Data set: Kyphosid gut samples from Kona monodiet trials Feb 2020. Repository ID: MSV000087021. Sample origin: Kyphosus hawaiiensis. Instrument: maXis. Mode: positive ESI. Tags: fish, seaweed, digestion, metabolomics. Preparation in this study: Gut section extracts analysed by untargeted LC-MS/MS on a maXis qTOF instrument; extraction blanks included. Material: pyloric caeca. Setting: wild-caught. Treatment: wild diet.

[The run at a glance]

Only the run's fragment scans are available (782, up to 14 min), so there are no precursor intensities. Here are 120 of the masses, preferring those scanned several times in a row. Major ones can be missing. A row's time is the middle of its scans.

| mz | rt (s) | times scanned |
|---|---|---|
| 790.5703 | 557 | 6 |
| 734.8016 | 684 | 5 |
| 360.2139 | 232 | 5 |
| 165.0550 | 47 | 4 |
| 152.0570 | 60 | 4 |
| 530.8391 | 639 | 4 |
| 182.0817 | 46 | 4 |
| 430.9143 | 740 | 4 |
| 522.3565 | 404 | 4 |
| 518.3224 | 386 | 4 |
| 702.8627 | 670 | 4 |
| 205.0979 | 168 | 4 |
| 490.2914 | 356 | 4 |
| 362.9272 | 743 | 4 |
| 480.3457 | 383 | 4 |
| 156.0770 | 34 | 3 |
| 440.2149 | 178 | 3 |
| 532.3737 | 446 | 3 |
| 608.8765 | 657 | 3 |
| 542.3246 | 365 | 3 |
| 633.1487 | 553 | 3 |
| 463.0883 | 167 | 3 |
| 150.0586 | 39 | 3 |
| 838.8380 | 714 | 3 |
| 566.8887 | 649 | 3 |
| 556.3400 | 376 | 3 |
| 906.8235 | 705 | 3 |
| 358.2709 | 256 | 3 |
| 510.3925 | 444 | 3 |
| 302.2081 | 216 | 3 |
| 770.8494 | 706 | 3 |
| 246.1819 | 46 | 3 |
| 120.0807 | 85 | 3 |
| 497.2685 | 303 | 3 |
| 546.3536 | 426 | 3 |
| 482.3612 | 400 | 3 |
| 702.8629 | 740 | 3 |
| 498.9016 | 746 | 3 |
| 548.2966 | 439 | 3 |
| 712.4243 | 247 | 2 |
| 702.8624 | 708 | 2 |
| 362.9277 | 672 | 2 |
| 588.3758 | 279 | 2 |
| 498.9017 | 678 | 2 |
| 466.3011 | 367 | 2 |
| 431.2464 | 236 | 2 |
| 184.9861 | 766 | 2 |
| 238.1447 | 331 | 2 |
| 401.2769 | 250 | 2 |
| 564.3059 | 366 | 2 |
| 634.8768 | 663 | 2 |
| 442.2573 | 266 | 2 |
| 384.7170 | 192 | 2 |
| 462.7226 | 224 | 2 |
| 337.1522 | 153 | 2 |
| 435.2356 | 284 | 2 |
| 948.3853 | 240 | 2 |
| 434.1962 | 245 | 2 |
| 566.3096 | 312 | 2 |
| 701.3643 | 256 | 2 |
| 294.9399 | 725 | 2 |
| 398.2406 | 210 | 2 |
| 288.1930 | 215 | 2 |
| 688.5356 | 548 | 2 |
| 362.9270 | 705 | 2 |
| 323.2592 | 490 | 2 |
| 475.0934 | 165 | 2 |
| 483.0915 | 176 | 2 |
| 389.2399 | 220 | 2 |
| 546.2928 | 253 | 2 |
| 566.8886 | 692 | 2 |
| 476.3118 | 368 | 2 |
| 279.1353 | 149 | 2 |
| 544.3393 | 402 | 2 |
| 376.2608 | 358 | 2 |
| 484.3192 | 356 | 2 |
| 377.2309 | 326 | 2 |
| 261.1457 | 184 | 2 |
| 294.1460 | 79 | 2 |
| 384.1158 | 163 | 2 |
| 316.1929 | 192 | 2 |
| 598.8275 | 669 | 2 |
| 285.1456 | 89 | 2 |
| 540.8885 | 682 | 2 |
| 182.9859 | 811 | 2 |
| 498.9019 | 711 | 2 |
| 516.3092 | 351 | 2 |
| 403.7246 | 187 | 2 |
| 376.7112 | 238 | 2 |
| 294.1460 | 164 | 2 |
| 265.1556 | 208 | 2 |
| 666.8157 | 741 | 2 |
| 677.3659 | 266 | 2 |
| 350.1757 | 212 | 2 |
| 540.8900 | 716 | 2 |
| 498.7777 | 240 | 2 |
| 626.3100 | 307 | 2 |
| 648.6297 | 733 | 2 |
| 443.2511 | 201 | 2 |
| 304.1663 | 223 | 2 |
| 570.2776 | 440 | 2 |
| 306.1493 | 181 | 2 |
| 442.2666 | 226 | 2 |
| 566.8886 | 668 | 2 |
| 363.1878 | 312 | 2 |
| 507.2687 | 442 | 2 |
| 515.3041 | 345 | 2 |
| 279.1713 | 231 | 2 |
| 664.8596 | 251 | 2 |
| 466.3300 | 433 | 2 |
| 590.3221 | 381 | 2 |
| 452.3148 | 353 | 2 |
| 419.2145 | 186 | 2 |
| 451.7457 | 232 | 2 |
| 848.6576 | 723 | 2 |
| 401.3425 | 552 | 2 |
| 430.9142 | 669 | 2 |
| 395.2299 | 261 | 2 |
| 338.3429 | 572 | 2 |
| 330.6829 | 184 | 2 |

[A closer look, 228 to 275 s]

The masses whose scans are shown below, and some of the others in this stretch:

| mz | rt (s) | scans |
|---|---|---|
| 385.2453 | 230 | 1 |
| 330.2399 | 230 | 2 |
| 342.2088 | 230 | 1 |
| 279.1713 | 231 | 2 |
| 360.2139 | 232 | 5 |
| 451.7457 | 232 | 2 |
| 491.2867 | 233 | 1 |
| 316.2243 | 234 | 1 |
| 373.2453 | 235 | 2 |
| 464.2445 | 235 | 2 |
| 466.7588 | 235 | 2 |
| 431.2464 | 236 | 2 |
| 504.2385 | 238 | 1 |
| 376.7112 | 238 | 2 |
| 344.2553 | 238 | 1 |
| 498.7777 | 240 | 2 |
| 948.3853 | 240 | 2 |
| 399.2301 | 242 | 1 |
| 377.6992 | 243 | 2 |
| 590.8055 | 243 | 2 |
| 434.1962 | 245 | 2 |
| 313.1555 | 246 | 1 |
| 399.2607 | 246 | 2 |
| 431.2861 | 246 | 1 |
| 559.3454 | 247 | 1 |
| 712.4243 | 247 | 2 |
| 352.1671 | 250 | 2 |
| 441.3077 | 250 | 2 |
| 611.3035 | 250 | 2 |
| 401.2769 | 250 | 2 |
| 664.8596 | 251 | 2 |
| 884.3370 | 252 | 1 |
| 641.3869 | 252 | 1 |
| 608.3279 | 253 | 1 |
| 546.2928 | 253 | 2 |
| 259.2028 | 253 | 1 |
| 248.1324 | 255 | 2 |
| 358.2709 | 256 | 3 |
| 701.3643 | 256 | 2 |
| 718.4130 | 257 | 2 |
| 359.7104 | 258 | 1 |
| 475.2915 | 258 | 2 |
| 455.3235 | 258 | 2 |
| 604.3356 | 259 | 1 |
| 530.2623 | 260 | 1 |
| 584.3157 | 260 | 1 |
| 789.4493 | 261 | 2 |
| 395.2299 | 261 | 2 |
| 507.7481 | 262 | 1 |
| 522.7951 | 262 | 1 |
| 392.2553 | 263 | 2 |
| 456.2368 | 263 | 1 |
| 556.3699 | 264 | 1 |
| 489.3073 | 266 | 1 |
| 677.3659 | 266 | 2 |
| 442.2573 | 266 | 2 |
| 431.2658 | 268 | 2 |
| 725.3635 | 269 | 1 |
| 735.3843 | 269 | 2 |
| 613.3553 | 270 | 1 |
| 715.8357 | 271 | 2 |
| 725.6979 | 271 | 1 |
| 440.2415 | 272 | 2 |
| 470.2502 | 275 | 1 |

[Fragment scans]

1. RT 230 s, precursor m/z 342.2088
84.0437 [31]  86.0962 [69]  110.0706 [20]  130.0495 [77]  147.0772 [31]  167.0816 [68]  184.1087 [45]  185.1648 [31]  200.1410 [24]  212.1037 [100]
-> Small ions: 130.0495 C5H8NO3+, 110.0706 C5H8N3+, 86.0962 C5H12N+, 84.0437 C4H6NO+.

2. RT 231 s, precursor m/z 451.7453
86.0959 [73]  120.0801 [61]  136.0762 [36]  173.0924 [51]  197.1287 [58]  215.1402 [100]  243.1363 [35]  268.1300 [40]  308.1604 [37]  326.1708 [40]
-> Small ions: 136.0762 C8H10NO+, 86.0959 C5H12N+.

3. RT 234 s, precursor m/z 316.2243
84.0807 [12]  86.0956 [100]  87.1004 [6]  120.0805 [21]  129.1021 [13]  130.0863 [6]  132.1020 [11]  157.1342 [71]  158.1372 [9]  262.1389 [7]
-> C15H30N3O4+; most likely C15H29N3O4 as [M+H]+. No structure assigned. This scan alone may not settle the call. (p = 0.81).
Assigned peaks: 157.1342 C8H17N2O+; 132.1020 C6H14NO2+; 130.0863 C6H12NO2+; 86.0956 C5H12N+; 84.0807 C5H10N+
Ranked candidates for C15H29N3O4 [M+H]+: Leu-Ala-Leu, CC(C)CC(N)C(=O)NC(C)C(=O)NC(CC(C)C)C(=O)O 0.11; something else 0.89

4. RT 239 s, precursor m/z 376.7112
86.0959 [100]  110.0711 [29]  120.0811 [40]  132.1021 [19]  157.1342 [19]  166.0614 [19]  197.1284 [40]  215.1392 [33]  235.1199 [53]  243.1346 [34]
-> Small ions: 157.1342 C8H17N2O+, 132.1021 C6H14NO2+, 86.0959 C5H12N+.

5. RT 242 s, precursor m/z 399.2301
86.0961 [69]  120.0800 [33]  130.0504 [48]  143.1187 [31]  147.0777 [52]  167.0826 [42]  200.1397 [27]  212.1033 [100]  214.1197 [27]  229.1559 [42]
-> Small ions: 130.0504 C5H8NO3+, 86.0961 C5H12N+.

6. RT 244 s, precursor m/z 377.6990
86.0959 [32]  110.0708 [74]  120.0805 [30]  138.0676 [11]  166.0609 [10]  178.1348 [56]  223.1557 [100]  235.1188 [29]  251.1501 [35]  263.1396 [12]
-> Small ions: 110.0708 C5H8N3+, 86.0959 C5H12N+.

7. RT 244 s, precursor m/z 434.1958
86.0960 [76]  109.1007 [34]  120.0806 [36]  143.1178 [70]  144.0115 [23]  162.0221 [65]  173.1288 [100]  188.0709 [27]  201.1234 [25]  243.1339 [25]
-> C18H32N3O7S+; most likely C18H31N3O7S as [M+H]+. No structure assigned. (p = 0.87). Likely class: Carboxylic acids and derivatives. This scan alone may not settle the call.
Assigned peaks: 243.1339 C11H19N2O4+; 201.1234 C9H17N2O3+; 188.0709 C11H10NO2+; 173.1288 C8H17N2O2+; 162.0221 C5H8NO3S+; 144.0115 C5H6NO2S+; 143.1178 C7H15N2O+; 109.1007 C8H13+; 86.0960 C5H12N+
Ranked candidates for C18H31N3O7S [M+H]+: CCCCCC(CC=O)SCC(NC(=O)CCC(N)C(=O)O)C(=O)NCC(=O)O 0.26; something else 0.74

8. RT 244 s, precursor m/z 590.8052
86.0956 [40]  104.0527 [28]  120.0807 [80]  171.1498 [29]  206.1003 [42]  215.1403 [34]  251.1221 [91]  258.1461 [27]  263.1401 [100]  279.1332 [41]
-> Small ions: 171.1498 C9H19N2O+, 86.0956 C5H12N+.

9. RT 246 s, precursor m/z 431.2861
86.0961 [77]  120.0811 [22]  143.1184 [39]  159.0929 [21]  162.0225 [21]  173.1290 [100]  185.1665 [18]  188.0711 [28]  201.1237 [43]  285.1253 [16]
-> C20H39N4O6+; most likely C20H38N4O6 as [M+H]+. No structure assigned. This scan alone may not settle the call. (p = 0.77).
Assigned peaks: 201.1237 C9H17N2O3+; 188.0711 C11H10NO2+; 173.1290 C8H17N2O2+; 143.1184 C7H15N2O+; 86.0961 C5H12N+

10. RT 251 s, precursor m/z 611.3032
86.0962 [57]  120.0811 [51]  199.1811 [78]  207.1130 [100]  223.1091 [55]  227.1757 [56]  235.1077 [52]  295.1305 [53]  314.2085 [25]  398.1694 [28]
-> Small ions: 86.0962 C5H12N+.

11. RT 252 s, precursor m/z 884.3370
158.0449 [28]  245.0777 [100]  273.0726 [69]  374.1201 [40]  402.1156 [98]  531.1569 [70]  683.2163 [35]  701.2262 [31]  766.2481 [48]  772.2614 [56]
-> Not annotated.

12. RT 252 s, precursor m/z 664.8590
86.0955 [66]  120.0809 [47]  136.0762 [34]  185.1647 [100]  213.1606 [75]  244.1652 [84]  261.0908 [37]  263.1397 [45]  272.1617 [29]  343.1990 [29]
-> Small ions: 136.0762 C8H10NO+, 86.0955 C5H12N+.

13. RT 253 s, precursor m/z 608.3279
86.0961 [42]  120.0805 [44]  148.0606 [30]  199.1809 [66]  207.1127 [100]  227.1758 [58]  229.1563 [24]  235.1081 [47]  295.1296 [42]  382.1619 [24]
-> Best ion formula, uncertain: C27H47N5NaO9+. Another ion of the same compound would help confirm this. (p = 0.73).
Assigned peaks: 229.1563 C14H22NaO+; 207.1127 C11H15N2O2+; 199.1809 C11H23N2O+; 86.0961 C5H12N+

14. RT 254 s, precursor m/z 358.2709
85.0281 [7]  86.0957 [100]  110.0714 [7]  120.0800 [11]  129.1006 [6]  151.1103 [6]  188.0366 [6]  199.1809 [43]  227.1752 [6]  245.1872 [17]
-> C18H36N3O4+; most likely C18H35N3O4 as [M+H]+. No structure assigned. (p = 0.92).
Assigned peaks: 245.1872 C15H23N3+•; 227.1752 C12H23N2O2+; 199.1809 C11H23N2O+; 110.0714 C5H8N3+; 86.0957 C5H12N+; 85.0281 C4H5O2+
Ranked candidates for C18H35N3O4 [M+H]+: Leu-leu-leu, CC(C)CC(N)C(=O)NC(CC(C)C)C(=O)NC(CC(C)C)C(=O)O 0.15; Ile-Ile-Ile, CCC(C)C(N)C(=O)NC(C(=O)NC(C(=O)O)C(C)CC)C(C)CC 0.04; something else 0.81

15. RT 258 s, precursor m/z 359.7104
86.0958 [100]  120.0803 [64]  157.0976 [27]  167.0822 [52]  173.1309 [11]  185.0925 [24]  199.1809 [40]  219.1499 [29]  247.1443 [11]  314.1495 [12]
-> Small ions: 86.0958 C5H12N+.

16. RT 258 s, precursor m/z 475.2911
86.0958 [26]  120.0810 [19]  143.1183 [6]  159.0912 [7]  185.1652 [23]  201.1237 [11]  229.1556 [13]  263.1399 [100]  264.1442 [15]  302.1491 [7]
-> Best ion formula, uncertain: C25H39N4O5+. (p = 0.68).
Assigned peaks: 302.1491 C16H20N3O3+; 263.1399 C14H19N2O3+; 229.1556 C11H21N2O3+; 201.1237 C9H17N2O3+; 185.1652 C10H21N2O+; 159.0912 C10H11N2+; 143.1183 C7H15N2O+; 86.0958 C5H12N+

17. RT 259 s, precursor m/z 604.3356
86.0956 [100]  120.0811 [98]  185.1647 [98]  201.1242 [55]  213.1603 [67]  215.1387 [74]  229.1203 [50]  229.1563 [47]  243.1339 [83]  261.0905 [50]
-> Best ion formula, uncertain: C27H50N5O8S+. This scan alone may not settle the call. (p = 0.68).
Assigned peaks: 243.1339 C11H19N2O4+; 229.1563 C14H19N3+•; 229.1203 C13H15N3O+•; 215.1387 C10H19N2O3+; 213.1603 C11H21N2O2+; 201.1242 C9H17N2O3+; 185.1647 C10H21N2O+; 86.0956 C5H12N+

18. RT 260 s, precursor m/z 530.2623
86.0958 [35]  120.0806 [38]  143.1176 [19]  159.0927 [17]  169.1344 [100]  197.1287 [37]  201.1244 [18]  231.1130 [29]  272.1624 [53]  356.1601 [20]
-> Small ions: 86.0958 C5H12N+.

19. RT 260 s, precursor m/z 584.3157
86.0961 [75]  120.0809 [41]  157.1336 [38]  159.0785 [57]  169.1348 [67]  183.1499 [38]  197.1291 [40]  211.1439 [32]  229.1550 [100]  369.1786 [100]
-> Small ions: 157.1336 C8H17N2O+, 86.0961 C5H12N+.

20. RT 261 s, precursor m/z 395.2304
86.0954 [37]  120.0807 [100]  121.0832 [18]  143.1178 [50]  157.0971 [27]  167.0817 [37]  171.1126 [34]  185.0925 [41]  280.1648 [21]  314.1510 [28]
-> Small ions: 86.0954 C5H12N+.

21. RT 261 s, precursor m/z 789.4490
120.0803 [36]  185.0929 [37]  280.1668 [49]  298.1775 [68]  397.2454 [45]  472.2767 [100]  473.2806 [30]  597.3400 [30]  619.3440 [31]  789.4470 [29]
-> C38H61N8O10+; most likely C38H60N8O10 as [M+H]+. No structure assigned. (p = 0.96).
Assigned peaks: 789.4470 C38H61N8O10+ (precursor); 472.2767 C21H38N5O7+; 298.1775 C15H20N7+

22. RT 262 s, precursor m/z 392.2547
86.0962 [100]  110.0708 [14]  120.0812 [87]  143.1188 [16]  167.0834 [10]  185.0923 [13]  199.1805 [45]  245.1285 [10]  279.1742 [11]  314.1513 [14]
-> Tentatively Leu-Leu-Phe, CC(C)CC(N)C(=O)NC(CC(C)C)C(=O)NC(Cc1ccccc1)C(=O)O or a related isomer (C21H33N3O4, [M+H]+). (p = 0.50).
Assigned peaks: 279.1742 C20H23O+; 245.1285 C14H17N2O2+; 199.1805 C11H23N2O+; 185.0923 C8H13N2O3+; 110.0708 C5H8N3+; 86.0962 C5H12N+
Ranked candidates for C21H33N3O4 [M+H]+: Leu-Leu-Phe, CC(C)CC(N)C(=O)NC(CC(C)C)C(=O)NC(Cc1ccccc1)C(=O)O 0.23; Ile-Leu-Phe, CCC(C)C(N)C(=O)NC(CC(C)C)C(=O)NC(Cc1ccccc1)C(=O)O 0.09; Leu-Phe-Leu, CC(C)CC(N)C(=O)NC(Cc1ccccc1)C(=O)NC(CC(C)C)C(=O)O 0.08; Leu-Ile-Phe, CCC(C)C(NC(=O)C(N)CC(C)C)C(=O)NC(Cc1ccccc1)C(=O)O 0.05; Ile-Ile-Phe, CCC(C)C(N)C(=O)NC(C(=O)NC(Cc1ccccc1)C(=O)O)C(C)CC 0.04; something else 0.51

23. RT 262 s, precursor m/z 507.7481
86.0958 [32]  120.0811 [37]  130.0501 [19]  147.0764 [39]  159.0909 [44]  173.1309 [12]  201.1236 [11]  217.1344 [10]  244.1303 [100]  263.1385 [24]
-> Small ions: 159.0909 C10H11N2+, 130.0501 C5H8NO3+, 86.0958 C5H12N+.

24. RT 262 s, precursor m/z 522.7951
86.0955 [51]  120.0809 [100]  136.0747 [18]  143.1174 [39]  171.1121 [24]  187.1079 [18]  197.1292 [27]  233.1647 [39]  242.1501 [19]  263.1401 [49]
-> Small ions: 86.0955 C5H12N+.

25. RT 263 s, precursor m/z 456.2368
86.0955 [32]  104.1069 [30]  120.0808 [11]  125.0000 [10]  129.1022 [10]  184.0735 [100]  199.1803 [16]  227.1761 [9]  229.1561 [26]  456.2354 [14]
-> Tentatively the lipid LPC 11:1;O2 (C19H38NO9P, [M+H]+). (p = 0.72).
Assigned peaks: 456.2354 C19H39NO9P+ (precursor); 184.0735 C5H15NO4P+; 125.0000 C2H6O4P+; 104.1069 C5H14NO+; 86.0955 C5H12N+

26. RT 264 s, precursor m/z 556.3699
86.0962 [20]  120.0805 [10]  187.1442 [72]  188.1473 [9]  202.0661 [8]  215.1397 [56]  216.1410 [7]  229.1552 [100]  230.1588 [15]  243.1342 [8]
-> C27H50N5O7+; most likely C27H49N5O7 as [M+H]+. No structure assigned. (p = 0.96). Likely class: Polypeptides.
Assigned peaks: 243.1342 C11H19N2O4+; 229.1552 C11H21N2O3+; 215.1397 C10H19N2O3+; 202.0661 C3H12N3O7+; 187.1442 C9H19N2O2+; 86.0962 C5H12N+

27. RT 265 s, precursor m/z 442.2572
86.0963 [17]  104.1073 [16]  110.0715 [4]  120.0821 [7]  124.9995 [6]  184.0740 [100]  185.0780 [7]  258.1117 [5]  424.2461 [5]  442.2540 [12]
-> Tentatively the lipid LPC 11:0;O (C19H40NO8P, [M+H]+). (p = 0.61).
Assigned peaks: 442.2540 C19H41NO8P+ (precursor); 424.2461 C19H39NO7P+; 184.0740 C5H15NO4P+; 124.9995 C2H6O4P+; 104.1073 C5H14NO+; 86.0963 C5H12N+

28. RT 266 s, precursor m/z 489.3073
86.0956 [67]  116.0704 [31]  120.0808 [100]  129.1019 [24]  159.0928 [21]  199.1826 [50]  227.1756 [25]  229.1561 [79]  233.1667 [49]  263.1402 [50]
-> C26H41N4O5+; most likely C26H40N4O5 as [M+H]+. No structure assigned. (p = 0.83).
Assigned peaks: 263.1402 C17H17N3+•; 229.1561 C14H19N3+•; 227.1756 C12H23N2O2+; 116.0704 C5H10NO2+; 86.0956 C5H12N+

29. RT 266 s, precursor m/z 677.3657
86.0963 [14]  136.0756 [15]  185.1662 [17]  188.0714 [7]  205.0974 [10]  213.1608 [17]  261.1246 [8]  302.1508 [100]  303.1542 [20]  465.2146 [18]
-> C36H49N6O7+; most likely C36H48N6O7 as [M+H]+. No structure assigned. (p = 0.93).
Assigned peaks: 465.2146 C25H29N4O5+; 205.0974 C11H13N2O2+; 188.0714 C11H10NO2+; 136.0756 C8H10NO+; 86.0963 C5H12N+
Ranked candidates for C36H48N6O7 [M+H]+: CCC(C)C(N)C(=O)NC(C(=O)NC(Cc1ccc(O)cc1)C(=O)N1CCCC1C(=O)NC(Cc1c[nH]c2ccccc12)C(=O)O)C(C)C 0.20; CCC(C)C(NC(=O)C(N)C(C)C)C(=O)NC(Cc1ccc(O)cc1)C(=O)N1CCCC1C(=O)NC(Cc1c[nH]c2ccccc12)C(=O)O (in silico) 0.13; something else 0.67

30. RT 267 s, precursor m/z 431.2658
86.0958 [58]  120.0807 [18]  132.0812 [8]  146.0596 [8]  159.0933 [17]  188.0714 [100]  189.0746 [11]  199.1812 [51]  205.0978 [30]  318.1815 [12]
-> C23H35N4O4+; most likely C23H34N4O4 as [M+H]+. No structure assigned. (p = 0.98). Likely class: Polypeptides.
Assigned peaks: 318.1815 C17H24N3O3+; 205.0978 C11H13N2O2+; 199.1812 C11H23N2O+; 188.0714 C11H10NO2+; 146.0596 C9H8NO+; 132.0812 C9H10N+; 86.0958 C5H12N+
Ranked candidates for C23H34N4O4 [M+H]+: CC(C)CC(N)C(=O)NC(CC(C)C)C(=O)NC(Cc1c[nH]c2ccccc12)C(=O)O 0.17; CCC(C)C(N)C(=O)NC(CC(C)C)C(=O)NC(Cc1c[nH]c2ccccc12)C(=O)O 0.04; CCC(C)C(NC(=O)C(N)CC(C)C)C(=O)NC(Cc1c[nH]c2ccccc12)C(=O)O 0.03; something else 0.76

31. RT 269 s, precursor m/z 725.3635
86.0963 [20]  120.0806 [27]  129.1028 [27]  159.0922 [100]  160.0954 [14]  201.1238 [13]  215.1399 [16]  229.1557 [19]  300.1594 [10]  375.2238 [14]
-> Small ions: 86.0963 C5H12N+.

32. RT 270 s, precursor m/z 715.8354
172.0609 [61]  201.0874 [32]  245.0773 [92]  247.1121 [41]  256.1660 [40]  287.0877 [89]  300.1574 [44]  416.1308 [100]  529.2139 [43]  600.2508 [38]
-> Unassigned.

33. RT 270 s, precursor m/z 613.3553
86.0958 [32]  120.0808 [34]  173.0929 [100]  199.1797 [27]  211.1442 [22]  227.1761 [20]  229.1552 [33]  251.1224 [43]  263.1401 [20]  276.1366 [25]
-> Small ions: 86.0958 C5H12N+.

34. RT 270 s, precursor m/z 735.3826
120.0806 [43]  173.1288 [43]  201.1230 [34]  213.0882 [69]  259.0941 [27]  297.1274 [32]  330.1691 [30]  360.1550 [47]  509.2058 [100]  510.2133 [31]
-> No confident match or formula.

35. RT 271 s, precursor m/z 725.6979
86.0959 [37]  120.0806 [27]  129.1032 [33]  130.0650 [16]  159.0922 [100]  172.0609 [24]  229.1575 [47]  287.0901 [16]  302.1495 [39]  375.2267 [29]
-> Small ions: 130.0650 C9H8N+, 86.0959 C5H12N+.

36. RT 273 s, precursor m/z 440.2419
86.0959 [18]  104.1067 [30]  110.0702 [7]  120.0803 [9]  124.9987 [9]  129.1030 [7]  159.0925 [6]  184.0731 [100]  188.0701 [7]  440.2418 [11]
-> [M+H]+ of PC 11:0, C19H38NO8P. (p = 0.91).
Assigned peaks: 440.2418 C19H39NO8P+ (precursor); 188.0701 C11H10NO2+; 184.0731 C5H15NO4P+; 124.9987 C2H6O4P+; 104.1067 C5H14NO+; 86.0959 C5H12N+

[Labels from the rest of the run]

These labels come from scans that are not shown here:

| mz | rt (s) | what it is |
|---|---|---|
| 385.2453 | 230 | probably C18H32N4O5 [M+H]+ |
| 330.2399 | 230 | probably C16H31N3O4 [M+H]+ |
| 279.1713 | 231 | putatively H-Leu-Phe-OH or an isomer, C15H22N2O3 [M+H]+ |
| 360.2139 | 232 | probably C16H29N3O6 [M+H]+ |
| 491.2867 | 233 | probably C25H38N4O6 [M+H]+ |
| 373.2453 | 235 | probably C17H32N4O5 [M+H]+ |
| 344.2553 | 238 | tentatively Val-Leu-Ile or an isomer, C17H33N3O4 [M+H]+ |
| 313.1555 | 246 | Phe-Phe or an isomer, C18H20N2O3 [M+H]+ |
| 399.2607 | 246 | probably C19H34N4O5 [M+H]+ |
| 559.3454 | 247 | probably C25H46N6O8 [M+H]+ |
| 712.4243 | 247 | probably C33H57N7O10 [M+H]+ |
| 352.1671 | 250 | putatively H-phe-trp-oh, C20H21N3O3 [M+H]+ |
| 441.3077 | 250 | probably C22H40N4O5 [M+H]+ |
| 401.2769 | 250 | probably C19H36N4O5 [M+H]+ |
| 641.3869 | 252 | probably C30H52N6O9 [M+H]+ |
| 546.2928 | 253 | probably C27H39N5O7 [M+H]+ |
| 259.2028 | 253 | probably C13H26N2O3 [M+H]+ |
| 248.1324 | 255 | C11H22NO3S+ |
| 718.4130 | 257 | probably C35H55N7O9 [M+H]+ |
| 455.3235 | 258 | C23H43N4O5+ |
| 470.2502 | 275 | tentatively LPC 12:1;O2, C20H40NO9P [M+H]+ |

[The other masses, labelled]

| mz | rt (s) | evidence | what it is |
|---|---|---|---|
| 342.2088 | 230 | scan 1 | unlabelled |
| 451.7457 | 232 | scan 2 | unlabelled |
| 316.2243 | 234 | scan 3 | probably C15H29N3O4 [M+H]+ |
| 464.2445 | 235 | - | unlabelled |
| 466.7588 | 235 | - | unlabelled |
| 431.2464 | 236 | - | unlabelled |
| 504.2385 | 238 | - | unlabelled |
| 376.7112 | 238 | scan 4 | unlabelled |
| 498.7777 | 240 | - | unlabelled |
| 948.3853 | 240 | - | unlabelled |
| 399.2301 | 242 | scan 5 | unlabelled |
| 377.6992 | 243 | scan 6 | unlabelled |
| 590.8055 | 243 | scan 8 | unlabelled |
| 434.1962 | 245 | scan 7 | probably C18H31N3O7S [M+H]+ |
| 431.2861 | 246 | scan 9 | probably C20H38N4O6 [M+H]+ |
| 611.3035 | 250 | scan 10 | unlabelled |
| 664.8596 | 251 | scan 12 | unlabelled |
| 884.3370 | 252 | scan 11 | unlabelled |
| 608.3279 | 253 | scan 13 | tentatively C27H47N5NaO9+ |
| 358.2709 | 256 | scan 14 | probably C18H35N3O4 [M+H]+ |
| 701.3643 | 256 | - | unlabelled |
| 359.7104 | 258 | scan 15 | unlabelled |
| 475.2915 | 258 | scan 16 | tentatively C25H39N4O5+ |
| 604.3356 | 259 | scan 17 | tentatively C27H50N5O8S+ |
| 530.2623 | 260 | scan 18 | unlabelled |
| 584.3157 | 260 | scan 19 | unlabelled |
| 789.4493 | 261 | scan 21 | probably C38H60N8O10 [M+H]+ |
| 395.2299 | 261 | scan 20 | unlabelled |
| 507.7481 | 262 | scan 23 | unlabelled |
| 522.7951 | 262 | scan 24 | unlabelled |
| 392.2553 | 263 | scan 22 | tentatively Leu-Leu-Phe or an isomer, C21H33N3O4 [M+H]+ |
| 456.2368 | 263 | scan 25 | tentatively LPC 11:1;O2, C19H38NO9P [M+H]+ |
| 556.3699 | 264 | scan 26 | probably C27H49N5O7 [M+H]+ |
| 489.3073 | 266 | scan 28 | probably C26H40N4O5 [M+H]+ |
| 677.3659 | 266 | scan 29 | probably C36H48N6O7 [M+H]+ |
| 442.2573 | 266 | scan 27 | tentatively LPC 11:0;O, C19H40NO8P [M+H]+ |
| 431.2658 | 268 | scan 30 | probably C23H34N4O4 [M+H]+ |
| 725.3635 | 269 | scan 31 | unlabelled |
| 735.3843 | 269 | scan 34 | unlabelled |
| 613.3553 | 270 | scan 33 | unlabelled |
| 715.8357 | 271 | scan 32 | unlabelled |
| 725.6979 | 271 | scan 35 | unlabelled |
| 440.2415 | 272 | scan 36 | PC 11:0, C19H38NO8P [M+H]+ |